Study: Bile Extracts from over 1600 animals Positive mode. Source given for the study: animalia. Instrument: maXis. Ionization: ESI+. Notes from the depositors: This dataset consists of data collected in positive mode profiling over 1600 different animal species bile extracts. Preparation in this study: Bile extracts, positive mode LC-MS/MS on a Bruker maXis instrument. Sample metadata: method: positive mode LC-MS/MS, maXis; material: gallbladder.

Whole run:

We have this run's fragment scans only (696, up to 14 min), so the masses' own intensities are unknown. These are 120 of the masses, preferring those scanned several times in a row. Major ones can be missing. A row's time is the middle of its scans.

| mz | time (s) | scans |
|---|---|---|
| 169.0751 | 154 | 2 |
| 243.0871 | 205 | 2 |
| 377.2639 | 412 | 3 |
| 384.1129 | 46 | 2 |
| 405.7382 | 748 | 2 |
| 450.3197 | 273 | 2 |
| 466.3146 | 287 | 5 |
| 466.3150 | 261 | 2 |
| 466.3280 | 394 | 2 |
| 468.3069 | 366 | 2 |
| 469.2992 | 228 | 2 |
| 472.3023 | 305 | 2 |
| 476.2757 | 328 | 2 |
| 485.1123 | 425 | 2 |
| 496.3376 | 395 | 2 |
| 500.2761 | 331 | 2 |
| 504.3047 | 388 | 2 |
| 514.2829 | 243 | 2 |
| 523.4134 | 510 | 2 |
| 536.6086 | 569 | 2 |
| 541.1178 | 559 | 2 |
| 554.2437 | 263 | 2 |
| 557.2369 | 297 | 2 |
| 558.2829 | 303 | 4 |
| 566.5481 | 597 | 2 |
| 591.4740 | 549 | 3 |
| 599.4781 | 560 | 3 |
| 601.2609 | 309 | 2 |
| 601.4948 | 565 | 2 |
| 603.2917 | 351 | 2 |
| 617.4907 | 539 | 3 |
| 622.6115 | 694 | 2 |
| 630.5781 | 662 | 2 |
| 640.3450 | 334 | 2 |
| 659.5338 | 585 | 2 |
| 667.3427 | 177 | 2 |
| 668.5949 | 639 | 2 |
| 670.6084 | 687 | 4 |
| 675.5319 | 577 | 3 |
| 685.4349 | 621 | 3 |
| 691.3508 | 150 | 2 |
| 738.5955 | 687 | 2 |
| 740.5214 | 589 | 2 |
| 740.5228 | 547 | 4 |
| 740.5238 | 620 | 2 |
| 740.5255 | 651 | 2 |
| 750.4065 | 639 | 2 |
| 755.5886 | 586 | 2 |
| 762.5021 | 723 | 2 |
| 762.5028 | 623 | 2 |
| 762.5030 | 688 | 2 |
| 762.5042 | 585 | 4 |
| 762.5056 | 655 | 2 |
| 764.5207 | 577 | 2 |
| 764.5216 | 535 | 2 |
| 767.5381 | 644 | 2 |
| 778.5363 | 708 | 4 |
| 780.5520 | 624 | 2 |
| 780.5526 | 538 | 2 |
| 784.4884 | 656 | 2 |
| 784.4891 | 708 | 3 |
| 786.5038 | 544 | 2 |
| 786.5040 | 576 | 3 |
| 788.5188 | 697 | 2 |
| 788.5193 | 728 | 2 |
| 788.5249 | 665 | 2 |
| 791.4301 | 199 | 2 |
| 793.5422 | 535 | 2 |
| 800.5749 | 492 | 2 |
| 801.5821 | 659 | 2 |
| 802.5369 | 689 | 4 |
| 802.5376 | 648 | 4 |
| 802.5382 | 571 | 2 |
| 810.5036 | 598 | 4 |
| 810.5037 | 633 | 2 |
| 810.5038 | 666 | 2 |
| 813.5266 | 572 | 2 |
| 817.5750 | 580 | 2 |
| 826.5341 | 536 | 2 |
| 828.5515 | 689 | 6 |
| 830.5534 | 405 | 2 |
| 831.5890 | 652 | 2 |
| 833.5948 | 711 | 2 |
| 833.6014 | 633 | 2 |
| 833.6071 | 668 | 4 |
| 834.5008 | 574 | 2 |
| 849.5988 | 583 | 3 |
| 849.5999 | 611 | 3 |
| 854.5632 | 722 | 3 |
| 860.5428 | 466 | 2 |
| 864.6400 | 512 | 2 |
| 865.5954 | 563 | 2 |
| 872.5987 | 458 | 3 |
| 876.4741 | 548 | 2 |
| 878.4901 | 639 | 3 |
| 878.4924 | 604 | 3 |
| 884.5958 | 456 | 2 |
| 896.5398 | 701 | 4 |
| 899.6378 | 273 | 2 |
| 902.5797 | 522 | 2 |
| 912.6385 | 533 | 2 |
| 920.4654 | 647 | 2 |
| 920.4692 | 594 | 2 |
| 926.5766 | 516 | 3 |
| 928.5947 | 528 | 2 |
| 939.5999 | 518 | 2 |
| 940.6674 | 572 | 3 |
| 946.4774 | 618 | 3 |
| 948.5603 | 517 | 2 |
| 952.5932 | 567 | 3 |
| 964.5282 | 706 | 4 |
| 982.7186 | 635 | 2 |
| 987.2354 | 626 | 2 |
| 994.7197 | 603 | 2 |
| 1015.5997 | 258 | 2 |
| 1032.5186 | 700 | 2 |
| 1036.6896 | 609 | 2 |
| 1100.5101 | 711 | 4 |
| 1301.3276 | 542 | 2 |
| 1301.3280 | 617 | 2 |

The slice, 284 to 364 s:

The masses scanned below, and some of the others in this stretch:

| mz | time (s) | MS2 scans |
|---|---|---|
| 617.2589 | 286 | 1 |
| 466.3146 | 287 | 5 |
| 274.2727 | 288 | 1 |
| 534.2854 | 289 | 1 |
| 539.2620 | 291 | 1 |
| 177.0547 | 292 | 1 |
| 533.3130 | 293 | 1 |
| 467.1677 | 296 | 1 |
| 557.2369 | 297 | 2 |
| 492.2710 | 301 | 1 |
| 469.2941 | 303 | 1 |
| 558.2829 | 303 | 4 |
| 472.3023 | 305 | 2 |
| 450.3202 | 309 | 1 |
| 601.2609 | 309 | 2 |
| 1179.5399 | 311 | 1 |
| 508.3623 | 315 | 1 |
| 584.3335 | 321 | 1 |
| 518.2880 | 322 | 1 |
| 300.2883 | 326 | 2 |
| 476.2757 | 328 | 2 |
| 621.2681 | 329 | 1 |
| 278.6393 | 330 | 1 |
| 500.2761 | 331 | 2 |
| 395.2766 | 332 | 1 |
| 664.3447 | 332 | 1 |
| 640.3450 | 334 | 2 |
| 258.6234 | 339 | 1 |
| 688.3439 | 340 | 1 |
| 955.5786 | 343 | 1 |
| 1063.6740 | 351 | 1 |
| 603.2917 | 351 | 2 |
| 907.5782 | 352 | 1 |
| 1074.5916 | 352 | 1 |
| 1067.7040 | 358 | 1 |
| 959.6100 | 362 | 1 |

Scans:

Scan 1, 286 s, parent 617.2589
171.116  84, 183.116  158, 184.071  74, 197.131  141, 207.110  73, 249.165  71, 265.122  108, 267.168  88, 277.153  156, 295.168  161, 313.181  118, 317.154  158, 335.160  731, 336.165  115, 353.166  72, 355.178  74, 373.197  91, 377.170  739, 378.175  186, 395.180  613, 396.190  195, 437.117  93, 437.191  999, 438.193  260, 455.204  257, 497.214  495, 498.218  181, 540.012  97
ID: Best ion formula, uncertain: C32H41O12+.
Peak formulas, by exact mass: m/z 171.116 C13H15+; m/z 183.116 C14H15+; m/z 197.131 C15H17+; m/z 249.165 C19H21+; m/z 265.122 C18H17O2+; m/z 295.168 C20H23O2+; m/z 313.181 C20H25O3+; m/z 317.154 C22H21O2+; m/z 335.160 C22H23O3+; m/z 377.170 C24H25O4+; m/z 395.180 C24H27O5+; m/z 437.191 C26H29O6+; m/z 455.204 C26H31O7+; m/z 497.214 C28H33O8+

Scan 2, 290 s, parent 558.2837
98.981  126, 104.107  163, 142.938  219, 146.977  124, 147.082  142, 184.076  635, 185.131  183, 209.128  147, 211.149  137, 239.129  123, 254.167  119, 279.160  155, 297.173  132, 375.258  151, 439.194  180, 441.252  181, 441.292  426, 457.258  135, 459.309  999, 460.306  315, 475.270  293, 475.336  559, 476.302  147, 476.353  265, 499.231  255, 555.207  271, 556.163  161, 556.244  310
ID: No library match. No confident formula. Mass differences fit H3PO4 to 460.306. By mass alone: 104.107 C5H14NO+. Often a marker: 104.107 (choline); isomers are possible.

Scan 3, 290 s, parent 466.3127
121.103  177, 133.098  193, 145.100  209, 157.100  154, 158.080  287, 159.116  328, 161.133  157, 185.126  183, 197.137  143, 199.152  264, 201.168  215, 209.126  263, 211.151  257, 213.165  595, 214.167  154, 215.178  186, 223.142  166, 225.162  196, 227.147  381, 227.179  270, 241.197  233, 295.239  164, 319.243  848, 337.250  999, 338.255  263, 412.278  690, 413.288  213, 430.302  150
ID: Formula C26H43NO6, ion [M+H]+. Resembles glycocholic acid (CC(CCC(=O)NCC(=O)O)C1CCC2C3C(O)CC4CC(O)CCC4(C)C3CC(O)C12C) but not peak for peak; possibly an isomer. The isomer glycohyocholic acid (CC(CCC(=O)NCC(=O)O)C1CCC2C3C(O)C(O)C4CC(O)CCC4(C)C3CCC12C) fits about as well. Compound class: Lipids and lipid-like molecules > Steroids and steroid derivatives.
Peak formulas, by exact mass: m/z 145.100 C11H13+; m/z 157.100 C12H13+; m/z 158.080 C7H12NO3+; m/z 159.116 C12H15+; m/z 161.133 C12H17+; m/z 213.165 C16H21+; m/z 225.162 C17H21+; m/z 227.179 C17H23+; m/z 241.197 C18H25+; m/z 319.243 C24H31+; m/z 337.250 C24H33O+; m/z 413.288 C23H41O6+

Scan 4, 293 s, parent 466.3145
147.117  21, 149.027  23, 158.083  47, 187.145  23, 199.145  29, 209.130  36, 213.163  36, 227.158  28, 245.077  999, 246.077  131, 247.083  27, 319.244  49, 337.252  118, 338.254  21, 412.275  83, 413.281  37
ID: The ion is C26H44NO6+. This scan alone may not settle the call. Much of the strong signal is not assigned to this ion.

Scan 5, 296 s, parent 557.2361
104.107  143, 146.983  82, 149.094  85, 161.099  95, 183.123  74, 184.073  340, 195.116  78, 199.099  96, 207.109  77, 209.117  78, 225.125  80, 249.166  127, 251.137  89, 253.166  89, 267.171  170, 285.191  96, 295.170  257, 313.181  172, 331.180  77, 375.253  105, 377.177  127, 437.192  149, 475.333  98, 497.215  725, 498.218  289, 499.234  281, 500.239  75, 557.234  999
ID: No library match. No confident formula. Mass differences fit C2H4O2 to 497.215, C6H12O6 to 377.177. By mass alone: 104.107 C5H14NO+. Often a marker: 104.107 (choline); isomers are possible.

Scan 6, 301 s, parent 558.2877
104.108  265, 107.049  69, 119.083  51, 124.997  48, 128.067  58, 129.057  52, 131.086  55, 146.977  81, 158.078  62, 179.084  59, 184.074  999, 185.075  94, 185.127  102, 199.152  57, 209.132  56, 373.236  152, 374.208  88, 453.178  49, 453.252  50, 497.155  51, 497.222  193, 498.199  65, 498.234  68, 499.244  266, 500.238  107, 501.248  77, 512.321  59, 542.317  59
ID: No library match. No confident formula. By mass alone: 131.086 C10H11+, 104.108 C5H14NO+. Often a marker: 104.108 (choline); isomers are possible.

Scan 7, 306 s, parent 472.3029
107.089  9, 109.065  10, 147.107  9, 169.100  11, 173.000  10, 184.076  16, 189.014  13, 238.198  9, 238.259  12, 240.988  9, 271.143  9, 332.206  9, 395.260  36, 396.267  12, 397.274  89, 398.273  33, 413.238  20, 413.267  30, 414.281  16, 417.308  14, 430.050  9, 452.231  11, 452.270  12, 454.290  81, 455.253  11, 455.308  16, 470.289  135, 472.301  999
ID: Best ion formula, uncertain: C26H43NNaO5+. Likely class: Steroids and steroid derivatives.
Peak formulas, by exact mass: m/z 109.065 C7H9O+; m/z 169.100 C13H13+; m/z 189.014 C8H6NaO4+; m/z 395.260 C26H35O3+; m/z 396.267 C20H39NNaO5+; m/z 454.290 C26H41NNaO4+; m/z 472.301 C26H43NNaO5+ (precursor)

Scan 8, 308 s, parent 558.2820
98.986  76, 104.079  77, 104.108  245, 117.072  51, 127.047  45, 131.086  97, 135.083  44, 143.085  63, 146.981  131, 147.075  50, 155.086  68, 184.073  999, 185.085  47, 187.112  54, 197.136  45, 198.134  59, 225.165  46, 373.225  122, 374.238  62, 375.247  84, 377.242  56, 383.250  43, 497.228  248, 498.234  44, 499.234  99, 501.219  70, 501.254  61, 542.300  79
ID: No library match. No confident formula. By mass alone: 147.075 C5H11N2O3+, 104.108 C5H14NO+. Often a marker: 104.108 (choline); isomers are possible.

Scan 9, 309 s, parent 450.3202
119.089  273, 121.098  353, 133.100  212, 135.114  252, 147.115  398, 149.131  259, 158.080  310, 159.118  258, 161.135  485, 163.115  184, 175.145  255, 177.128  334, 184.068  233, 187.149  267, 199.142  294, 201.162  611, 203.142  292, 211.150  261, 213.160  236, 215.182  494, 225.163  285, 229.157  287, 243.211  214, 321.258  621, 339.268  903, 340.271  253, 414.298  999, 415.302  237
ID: [M+H]+ of C26H43NO5, probably Glycoursodeoxycholic acid, CC(CCC(=O)NCC(=O)O)C1CCC2C3C(O)CC4CC(O)CCC4(C)C3CCC12C. Likely class: Steroids and steroid derivatives.
Possible structures for C26H43NO5 [M+H]+ (probability): 81% Glycoursodeoxycholic acid, CC(CCC(=O)NCC(=O)O)C1CCC2C3C(O)CC4CC(O)CCC4(C)C3CCC12C; 3% glycodeoxycholic acid, CC(CCC(=O)NCC(=O)O)C1CCC2C3CCC4CC(O)CCC4(C)C3CC(O)C12C; 16% something else
Peak formulas, by exact mass: m/z 133.100 C10H13+; m/z 147.115 C11H15+; m/z 149.131 C11H17+; m/z 158.080 C7H12NO3+ from *C(C)CCC(=O)NCC(=O)O; m/z 159.118 C12H15+; m/z 177.128 C12H17O+; m/z 187.149 C14H19+; m/z 201.162 C15H21+; m/z 203.142 C14H19O+; m/z 225.163 C17H21+; m/z 229.157 C16H21O+; m/z 243.211 C18H27+; m/z 321.258 C24H33+; m/z 339.268 C24H35O+; m/z 414.298 C26H40NO3+

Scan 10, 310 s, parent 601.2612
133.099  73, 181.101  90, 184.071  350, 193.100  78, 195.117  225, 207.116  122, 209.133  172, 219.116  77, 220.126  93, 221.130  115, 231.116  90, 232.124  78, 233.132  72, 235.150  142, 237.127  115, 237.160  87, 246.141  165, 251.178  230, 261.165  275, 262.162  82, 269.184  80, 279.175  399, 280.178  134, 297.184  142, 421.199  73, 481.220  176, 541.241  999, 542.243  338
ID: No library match. Candidate ion formulas, none certain: C30H42NaO11+ 0.14. Mass differences fit C2H4O2 to 541.241.

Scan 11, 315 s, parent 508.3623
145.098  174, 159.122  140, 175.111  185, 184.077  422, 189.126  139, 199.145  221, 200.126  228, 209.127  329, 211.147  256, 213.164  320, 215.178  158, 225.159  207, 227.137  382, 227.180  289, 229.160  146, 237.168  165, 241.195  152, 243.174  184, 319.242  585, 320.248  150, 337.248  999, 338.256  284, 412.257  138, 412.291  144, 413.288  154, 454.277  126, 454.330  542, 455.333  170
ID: Level 3: C29H49NO6 | [M+H]+ | Val-CA or isomer | C(NC(=O)CCC(C)C1CCC2C3C(O)CC4CC(O)CCC4(C)C3CC(O)C12C)(C(=O)O)C(C)C.
Peak formulas, by exact mass: m/z 200.126 C10H18NO3+; m/z 211.147 C16H19+; m/z 213.164 C16H21+; m/z 215.178 C16H23+; m/z 227.180 C17H23+; m/z 229.160 C16H21O+; m/z 237.168 C11H25O5+; m/z 241.195 C18H25+; m/z 243.174 C17H23O+; m/z 338.256 C16H36NO6+; m/z 454.330 C29H44NO3+

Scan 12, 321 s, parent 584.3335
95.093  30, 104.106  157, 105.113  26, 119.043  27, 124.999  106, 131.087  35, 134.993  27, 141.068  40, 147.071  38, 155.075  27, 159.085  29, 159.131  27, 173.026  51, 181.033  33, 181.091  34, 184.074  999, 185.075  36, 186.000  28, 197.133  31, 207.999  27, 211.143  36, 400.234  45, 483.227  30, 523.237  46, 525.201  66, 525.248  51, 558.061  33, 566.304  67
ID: Best ion formula, uncertain: C30H51NO8P+. Likely class: Glycerophospholipids.
Peak formulas, by exact mass: m/z 104.106 C5H14NO+; m/z 124.999 C2H6O4P+

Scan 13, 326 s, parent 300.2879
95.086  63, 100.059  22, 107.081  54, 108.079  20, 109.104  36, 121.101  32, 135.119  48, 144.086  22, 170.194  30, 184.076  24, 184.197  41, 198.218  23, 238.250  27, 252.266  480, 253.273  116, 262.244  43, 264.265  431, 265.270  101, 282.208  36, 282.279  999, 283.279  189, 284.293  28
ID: Lipid SPB 18:1;O2 (C18H37NO2, [M+H]+), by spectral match. Compound class: sphingoid base.
Peak formulas, by exact mass: m/z 95.086 C7H11+; m/z 121.101 C9H13+; m/z 252.266 C17H34N+; m/z 282.279 C18H36NO+

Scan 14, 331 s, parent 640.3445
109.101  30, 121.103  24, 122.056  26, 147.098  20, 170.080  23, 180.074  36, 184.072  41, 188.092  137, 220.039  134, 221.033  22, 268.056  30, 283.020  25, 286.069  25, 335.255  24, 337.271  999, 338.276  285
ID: The ion is C29H55NO12P+. Likely class: Glycerophospholipids.
Peak formulas, by exact mass: m/z 188.092 C8H14NO4+; m/z 337.271 C21H37O3+

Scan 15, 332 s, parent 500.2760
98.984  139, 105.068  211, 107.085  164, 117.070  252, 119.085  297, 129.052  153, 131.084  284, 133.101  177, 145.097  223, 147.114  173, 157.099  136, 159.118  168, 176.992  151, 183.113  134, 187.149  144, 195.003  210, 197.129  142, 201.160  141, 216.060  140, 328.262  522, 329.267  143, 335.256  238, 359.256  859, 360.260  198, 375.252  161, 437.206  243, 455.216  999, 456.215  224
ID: The ion is C25H43NO7P+. Likely class: Glycerophospholipids.
Peak formulas, by exact mass: m/z 98.984 H4O4P+; m/z 105.068 C8H9+; m/z 107.085 C8H11+; m/z 117.070 C9H9+; m/z 119.085 C9H11+; m/z 131.084 C10H11+; m/z 133.101 C10H13+; m/z 157.099 C12H13+; m/z 159.118 C12H15+; m/z 183.113 C7H20O3P+; m/z 187.149 C14H19+; m/z 195.003 C5H8O6P+; m/z 197.129 C8H22O3P+; m/z 328.262 C22H34NO+; m/z 335.256 C21H35O3+; m/z 359.256 C23H35O3+; m/z 375.252 C23H35O4+; m/z 437.206 C23H34O6P+; m/z 455.216 C23H36O7P+; m/z 456.215 C22H35NO7P+

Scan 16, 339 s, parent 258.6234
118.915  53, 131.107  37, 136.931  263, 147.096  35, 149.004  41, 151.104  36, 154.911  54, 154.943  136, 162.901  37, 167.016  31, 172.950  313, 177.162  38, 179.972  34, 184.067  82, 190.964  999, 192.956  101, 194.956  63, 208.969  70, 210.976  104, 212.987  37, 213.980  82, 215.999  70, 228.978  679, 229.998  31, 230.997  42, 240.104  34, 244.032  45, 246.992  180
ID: Reads as inorganic or metal-containing ion.

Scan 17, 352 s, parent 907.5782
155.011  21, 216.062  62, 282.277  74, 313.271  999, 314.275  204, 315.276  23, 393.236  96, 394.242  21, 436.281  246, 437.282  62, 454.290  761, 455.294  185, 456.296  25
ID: The ion is C42H89N2O14P2+. Likely class: Glycerophospholipids.
Peak formulas, by exact mass: m/z 216.062 C5H15NO6P+; m/z 282.277 C18H36NO+; m/z 313.271 C19H37O3+

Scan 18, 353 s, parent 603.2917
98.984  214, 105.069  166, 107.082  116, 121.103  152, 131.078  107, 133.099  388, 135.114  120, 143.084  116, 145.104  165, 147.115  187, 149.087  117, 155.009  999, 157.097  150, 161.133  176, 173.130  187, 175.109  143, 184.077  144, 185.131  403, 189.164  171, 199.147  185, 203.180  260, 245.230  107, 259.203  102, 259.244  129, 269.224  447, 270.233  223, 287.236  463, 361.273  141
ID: Best ion formula, uncertain: C29H48O11P+.
Peak formulas, by exact mass: m/z 98.984 H4O4P+; m/z 105.069 C8H9+; m/z 143.084 C11H11+; m/z 147.115 C11H15+; m/z 155.009 C3H8O5P+; m/z 161.133 C12H17+; m/z 185.131 C14H17+; m/z 189.164 C14H21+; m/z 199.147 C15H19+; m/z 203.180 C15H23+; m/z 259.203 C18H27O+; m/z 259.244 C19H31+; m/z 269.224 C20H29+; m/z 287.236 C20H31O+; m/z 361.273 C23H37O3+

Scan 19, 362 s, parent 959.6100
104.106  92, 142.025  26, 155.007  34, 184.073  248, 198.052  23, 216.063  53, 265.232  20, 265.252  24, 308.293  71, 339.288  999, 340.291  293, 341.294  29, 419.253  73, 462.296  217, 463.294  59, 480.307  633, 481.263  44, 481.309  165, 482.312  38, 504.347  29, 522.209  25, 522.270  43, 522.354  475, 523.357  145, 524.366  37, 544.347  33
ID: The ion is C46H93N2O14P2+. Likely class: Glycerophospholipids.
Peak formulas, by exact mass: m/z 104.106 C5H14NO+; m/z 308.293 C20H38NO+

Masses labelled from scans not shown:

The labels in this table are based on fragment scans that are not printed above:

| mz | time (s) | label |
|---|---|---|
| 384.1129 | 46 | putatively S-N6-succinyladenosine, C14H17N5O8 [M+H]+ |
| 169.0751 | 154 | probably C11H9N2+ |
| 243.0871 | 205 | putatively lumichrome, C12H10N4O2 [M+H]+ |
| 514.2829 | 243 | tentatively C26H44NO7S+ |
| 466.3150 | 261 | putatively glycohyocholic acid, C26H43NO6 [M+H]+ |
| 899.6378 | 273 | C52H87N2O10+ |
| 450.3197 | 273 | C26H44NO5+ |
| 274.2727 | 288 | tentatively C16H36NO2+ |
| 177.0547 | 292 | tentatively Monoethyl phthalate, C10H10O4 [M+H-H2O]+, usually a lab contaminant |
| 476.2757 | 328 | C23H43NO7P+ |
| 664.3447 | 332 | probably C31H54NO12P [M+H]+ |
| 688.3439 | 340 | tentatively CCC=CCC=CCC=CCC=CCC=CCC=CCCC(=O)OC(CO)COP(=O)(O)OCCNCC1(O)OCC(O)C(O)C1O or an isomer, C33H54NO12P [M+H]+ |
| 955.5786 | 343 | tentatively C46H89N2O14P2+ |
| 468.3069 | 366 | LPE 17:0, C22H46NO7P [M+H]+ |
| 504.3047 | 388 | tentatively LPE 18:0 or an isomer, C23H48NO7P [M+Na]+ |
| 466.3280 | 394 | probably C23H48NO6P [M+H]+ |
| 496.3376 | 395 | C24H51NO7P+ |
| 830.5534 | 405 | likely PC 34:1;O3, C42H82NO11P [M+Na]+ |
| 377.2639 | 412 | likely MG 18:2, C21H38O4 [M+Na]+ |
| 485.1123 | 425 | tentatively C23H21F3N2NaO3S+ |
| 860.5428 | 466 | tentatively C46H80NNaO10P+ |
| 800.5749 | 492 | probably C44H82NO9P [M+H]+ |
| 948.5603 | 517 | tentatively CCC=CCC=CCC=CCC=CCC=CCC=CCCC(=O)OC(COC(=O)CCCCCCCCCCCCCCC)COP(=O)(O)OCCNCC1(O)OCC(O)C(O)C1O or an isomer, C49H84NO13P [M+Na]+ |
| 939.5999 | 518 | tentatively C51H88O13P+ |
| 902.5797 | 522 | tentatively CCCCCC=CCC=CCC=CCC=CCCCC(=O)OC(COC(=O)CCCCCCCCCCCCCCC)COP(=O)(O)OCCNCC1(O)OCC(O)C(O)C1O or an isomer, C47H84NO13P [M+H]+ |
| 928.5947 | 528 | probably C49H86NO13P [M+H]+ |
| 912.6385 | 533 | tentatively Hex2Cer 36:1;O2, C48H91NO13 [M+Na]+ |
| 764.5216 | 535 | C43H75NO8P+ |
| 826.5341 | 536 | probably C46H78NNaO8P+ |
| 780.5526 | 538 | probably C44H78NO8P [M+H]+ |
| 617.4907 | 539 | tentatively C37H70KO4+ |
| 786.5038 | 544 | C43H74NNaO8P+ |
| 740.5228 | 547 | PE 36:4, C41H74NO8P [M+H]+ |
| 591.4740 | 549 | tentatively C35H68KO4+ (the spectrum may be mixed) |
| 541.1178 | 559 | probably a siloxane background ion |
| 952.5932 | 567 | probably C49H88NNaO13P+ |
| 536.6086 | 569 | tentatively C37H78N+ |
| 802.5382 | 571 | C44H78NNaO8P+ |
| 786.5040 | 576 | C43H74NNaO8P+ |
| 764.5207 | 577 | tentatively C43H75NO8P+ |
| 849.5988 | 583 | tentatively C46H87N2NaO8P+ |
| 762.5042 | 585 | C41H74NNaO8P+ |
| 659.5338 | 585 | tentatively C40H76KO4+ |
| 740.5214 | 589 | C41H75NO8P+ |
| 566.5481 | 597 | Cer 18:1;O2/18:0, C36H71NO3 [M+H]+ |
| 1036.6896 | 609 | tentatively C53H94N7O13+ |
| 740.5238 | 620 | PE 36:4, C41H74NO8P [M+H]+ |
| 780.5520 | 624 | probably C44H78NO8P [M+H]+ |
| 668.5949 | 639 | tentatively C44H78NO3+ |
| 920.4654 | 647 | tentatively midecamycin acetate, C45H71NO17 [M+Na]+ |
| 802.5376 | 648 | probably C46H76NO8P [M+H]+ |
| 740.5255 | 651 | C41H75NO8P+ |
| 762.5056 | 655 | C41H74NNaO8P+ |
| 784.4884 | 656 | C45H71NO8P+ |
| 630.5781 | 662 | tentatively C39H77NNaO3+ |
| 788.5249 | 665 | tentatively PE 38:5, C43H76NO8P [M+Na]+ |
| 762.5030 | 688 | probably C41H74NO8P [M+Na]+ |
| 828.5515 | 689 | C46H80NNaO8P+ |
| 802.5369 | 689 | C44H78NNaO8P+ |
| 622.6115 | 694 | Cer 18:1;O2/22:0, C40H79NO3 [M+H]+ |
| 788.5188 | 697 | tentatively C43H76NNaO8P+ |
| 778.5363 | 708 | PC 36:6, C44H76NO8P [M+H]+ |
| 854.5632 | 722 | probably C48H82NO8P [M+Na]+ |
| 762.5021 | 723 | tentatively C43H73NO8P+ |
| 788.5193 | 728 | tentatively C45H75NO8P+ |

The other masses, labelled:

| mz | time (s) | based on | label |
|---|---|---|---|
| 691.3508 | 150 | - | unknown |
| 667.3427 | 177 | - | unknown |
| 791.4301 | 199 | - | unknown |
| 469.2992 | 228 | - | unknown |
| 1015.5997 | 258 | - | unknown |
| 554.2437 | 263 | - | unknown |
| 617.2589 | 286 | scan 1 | tentatively C32H41O12+ |
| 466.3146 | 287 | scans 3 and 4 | tentatively glycocholic acid or an isomer, C26H43NO6 [M+H]+ |
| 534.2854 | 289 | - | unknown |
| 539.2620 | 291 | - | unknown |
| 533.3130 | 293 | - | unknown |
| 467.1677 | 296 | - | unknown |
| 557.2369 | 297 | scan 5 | unknown |
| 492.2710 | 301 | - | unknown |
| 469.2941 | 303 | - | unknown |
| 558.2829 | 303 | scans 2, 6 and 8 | unknown |
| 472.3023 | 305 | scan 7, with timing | probably [M+Na]+ of the molecule that gives 450.3202 (likely Glycoursodeoxycholic acid) |
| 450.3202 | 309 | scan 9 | likely Glycoursodeoxycholic acid, C26H43NO5 [M+H]+ |
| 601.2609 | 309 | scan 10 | unknown |
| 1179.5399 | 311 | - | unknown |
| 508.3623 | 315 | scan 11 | tentatively Val-CA or an isomer, C29H49NO6 [M+H]+ |
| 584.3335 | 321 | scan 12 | tentatively C30H51NO8P+ |
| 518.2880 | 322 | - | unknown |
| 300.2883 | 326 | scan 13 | putatively SPB 18:1;O2, C18H37NO2 [M+H]+ |
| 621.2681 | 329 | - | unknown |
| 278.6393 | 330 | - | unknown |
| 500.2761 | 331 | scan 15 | C25H43NO7P+ |
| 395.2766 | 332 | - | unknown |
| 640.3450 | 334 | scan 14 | C29H55NO12P+ |
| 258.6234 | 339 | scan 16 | probably an inorganic or metal-containing ion |
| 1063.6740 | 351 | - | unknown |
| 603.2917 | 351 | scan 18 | tentatively C29H48O11P+ |
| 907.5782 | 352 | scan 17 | C42H89N2O14P2+ |
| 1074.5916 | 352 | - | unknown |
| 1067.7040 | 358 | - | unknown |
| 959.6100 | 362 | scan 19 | C46H93N2O14P2+ |
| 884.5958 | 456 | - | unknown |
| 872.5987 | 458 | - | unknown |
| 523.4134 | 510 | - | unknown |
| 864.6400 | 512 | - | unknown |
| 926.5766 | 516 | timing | probably [M+H]+ of the molecule that gives 948.5603 (C49H84NO13P) |
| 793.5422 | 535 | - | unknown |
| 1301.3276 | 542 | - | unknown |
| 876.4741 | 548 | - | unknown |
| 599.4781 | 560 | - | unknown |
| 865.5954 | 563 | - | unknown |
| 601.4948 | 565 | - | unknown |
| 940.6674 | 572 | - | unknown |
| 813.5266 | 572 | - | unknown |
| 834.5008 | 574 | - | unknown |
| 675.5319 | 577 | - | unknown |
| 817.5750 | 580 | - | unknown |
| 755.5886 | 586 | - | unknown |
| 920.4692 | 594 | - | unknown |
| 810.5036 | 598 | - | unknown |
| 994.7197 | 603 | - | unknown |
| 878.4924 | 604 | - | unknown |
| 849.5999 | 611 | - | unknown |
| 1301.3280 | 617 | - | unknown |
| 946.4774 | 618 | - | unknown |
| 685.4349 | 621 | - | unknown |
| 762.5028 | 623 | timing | probably [M+Na]+ of the molecule that gives 740.5238 (PE 36:4) |
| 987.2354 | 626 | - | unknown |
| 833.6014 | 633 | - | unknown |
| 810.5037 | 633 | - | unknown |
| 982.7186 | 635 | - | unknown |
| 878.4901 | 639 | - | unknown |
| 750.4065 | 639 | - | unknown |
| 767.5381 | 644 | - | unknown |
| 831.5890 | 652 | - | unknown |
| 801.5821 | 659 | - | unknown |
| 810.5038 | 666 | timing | probably [M+2Na-H]+ of the molecule that gives 788.5249 (tentatively PE 38:5) |
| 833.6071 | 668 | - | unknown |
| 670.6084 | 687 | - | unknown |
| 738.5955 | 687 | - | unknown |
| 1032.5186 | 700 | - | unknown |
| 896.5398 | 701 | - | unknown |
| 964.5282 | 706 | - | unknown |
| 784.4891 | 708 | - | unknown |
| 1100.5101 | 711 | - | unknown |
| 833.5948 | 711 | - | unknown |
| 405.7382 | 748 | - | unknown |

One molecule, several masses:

- At 309 s, 2 masses probably come from one molecule, likely Glycoursodeoxycholic acid (C26H43NO5): 450.3202 [M+H]+ and 472.3023 [M+Na]+.
- At 517 s, 2 masses probably come from one molecule, tentatively CCC=CCC=CCC=CCC=CCC=CCC=CCCC(=O)OC(COC(=O)CCCCCCCCCCCCCCC)COP(=O)(O)OCCNCC1(O)OCC(O)C(O)C1O or an isomer (C49H84NO13P): 948.5603 [M+Na]+ and 926.5766 [M+H]+.
- At 620 s, 2 masses probably come from one molecule, PE 36:4 (C41H74NO8P): 740.5238 [M+H]+ and 762.5028 [M+Na]+.
- At 665 s, 2 masses probably come from one molecule, tentatively PE 38:5 (C43H76NO8P): 788.5249 [M+Na]+ and 810.5038 [M+2Na-H]+.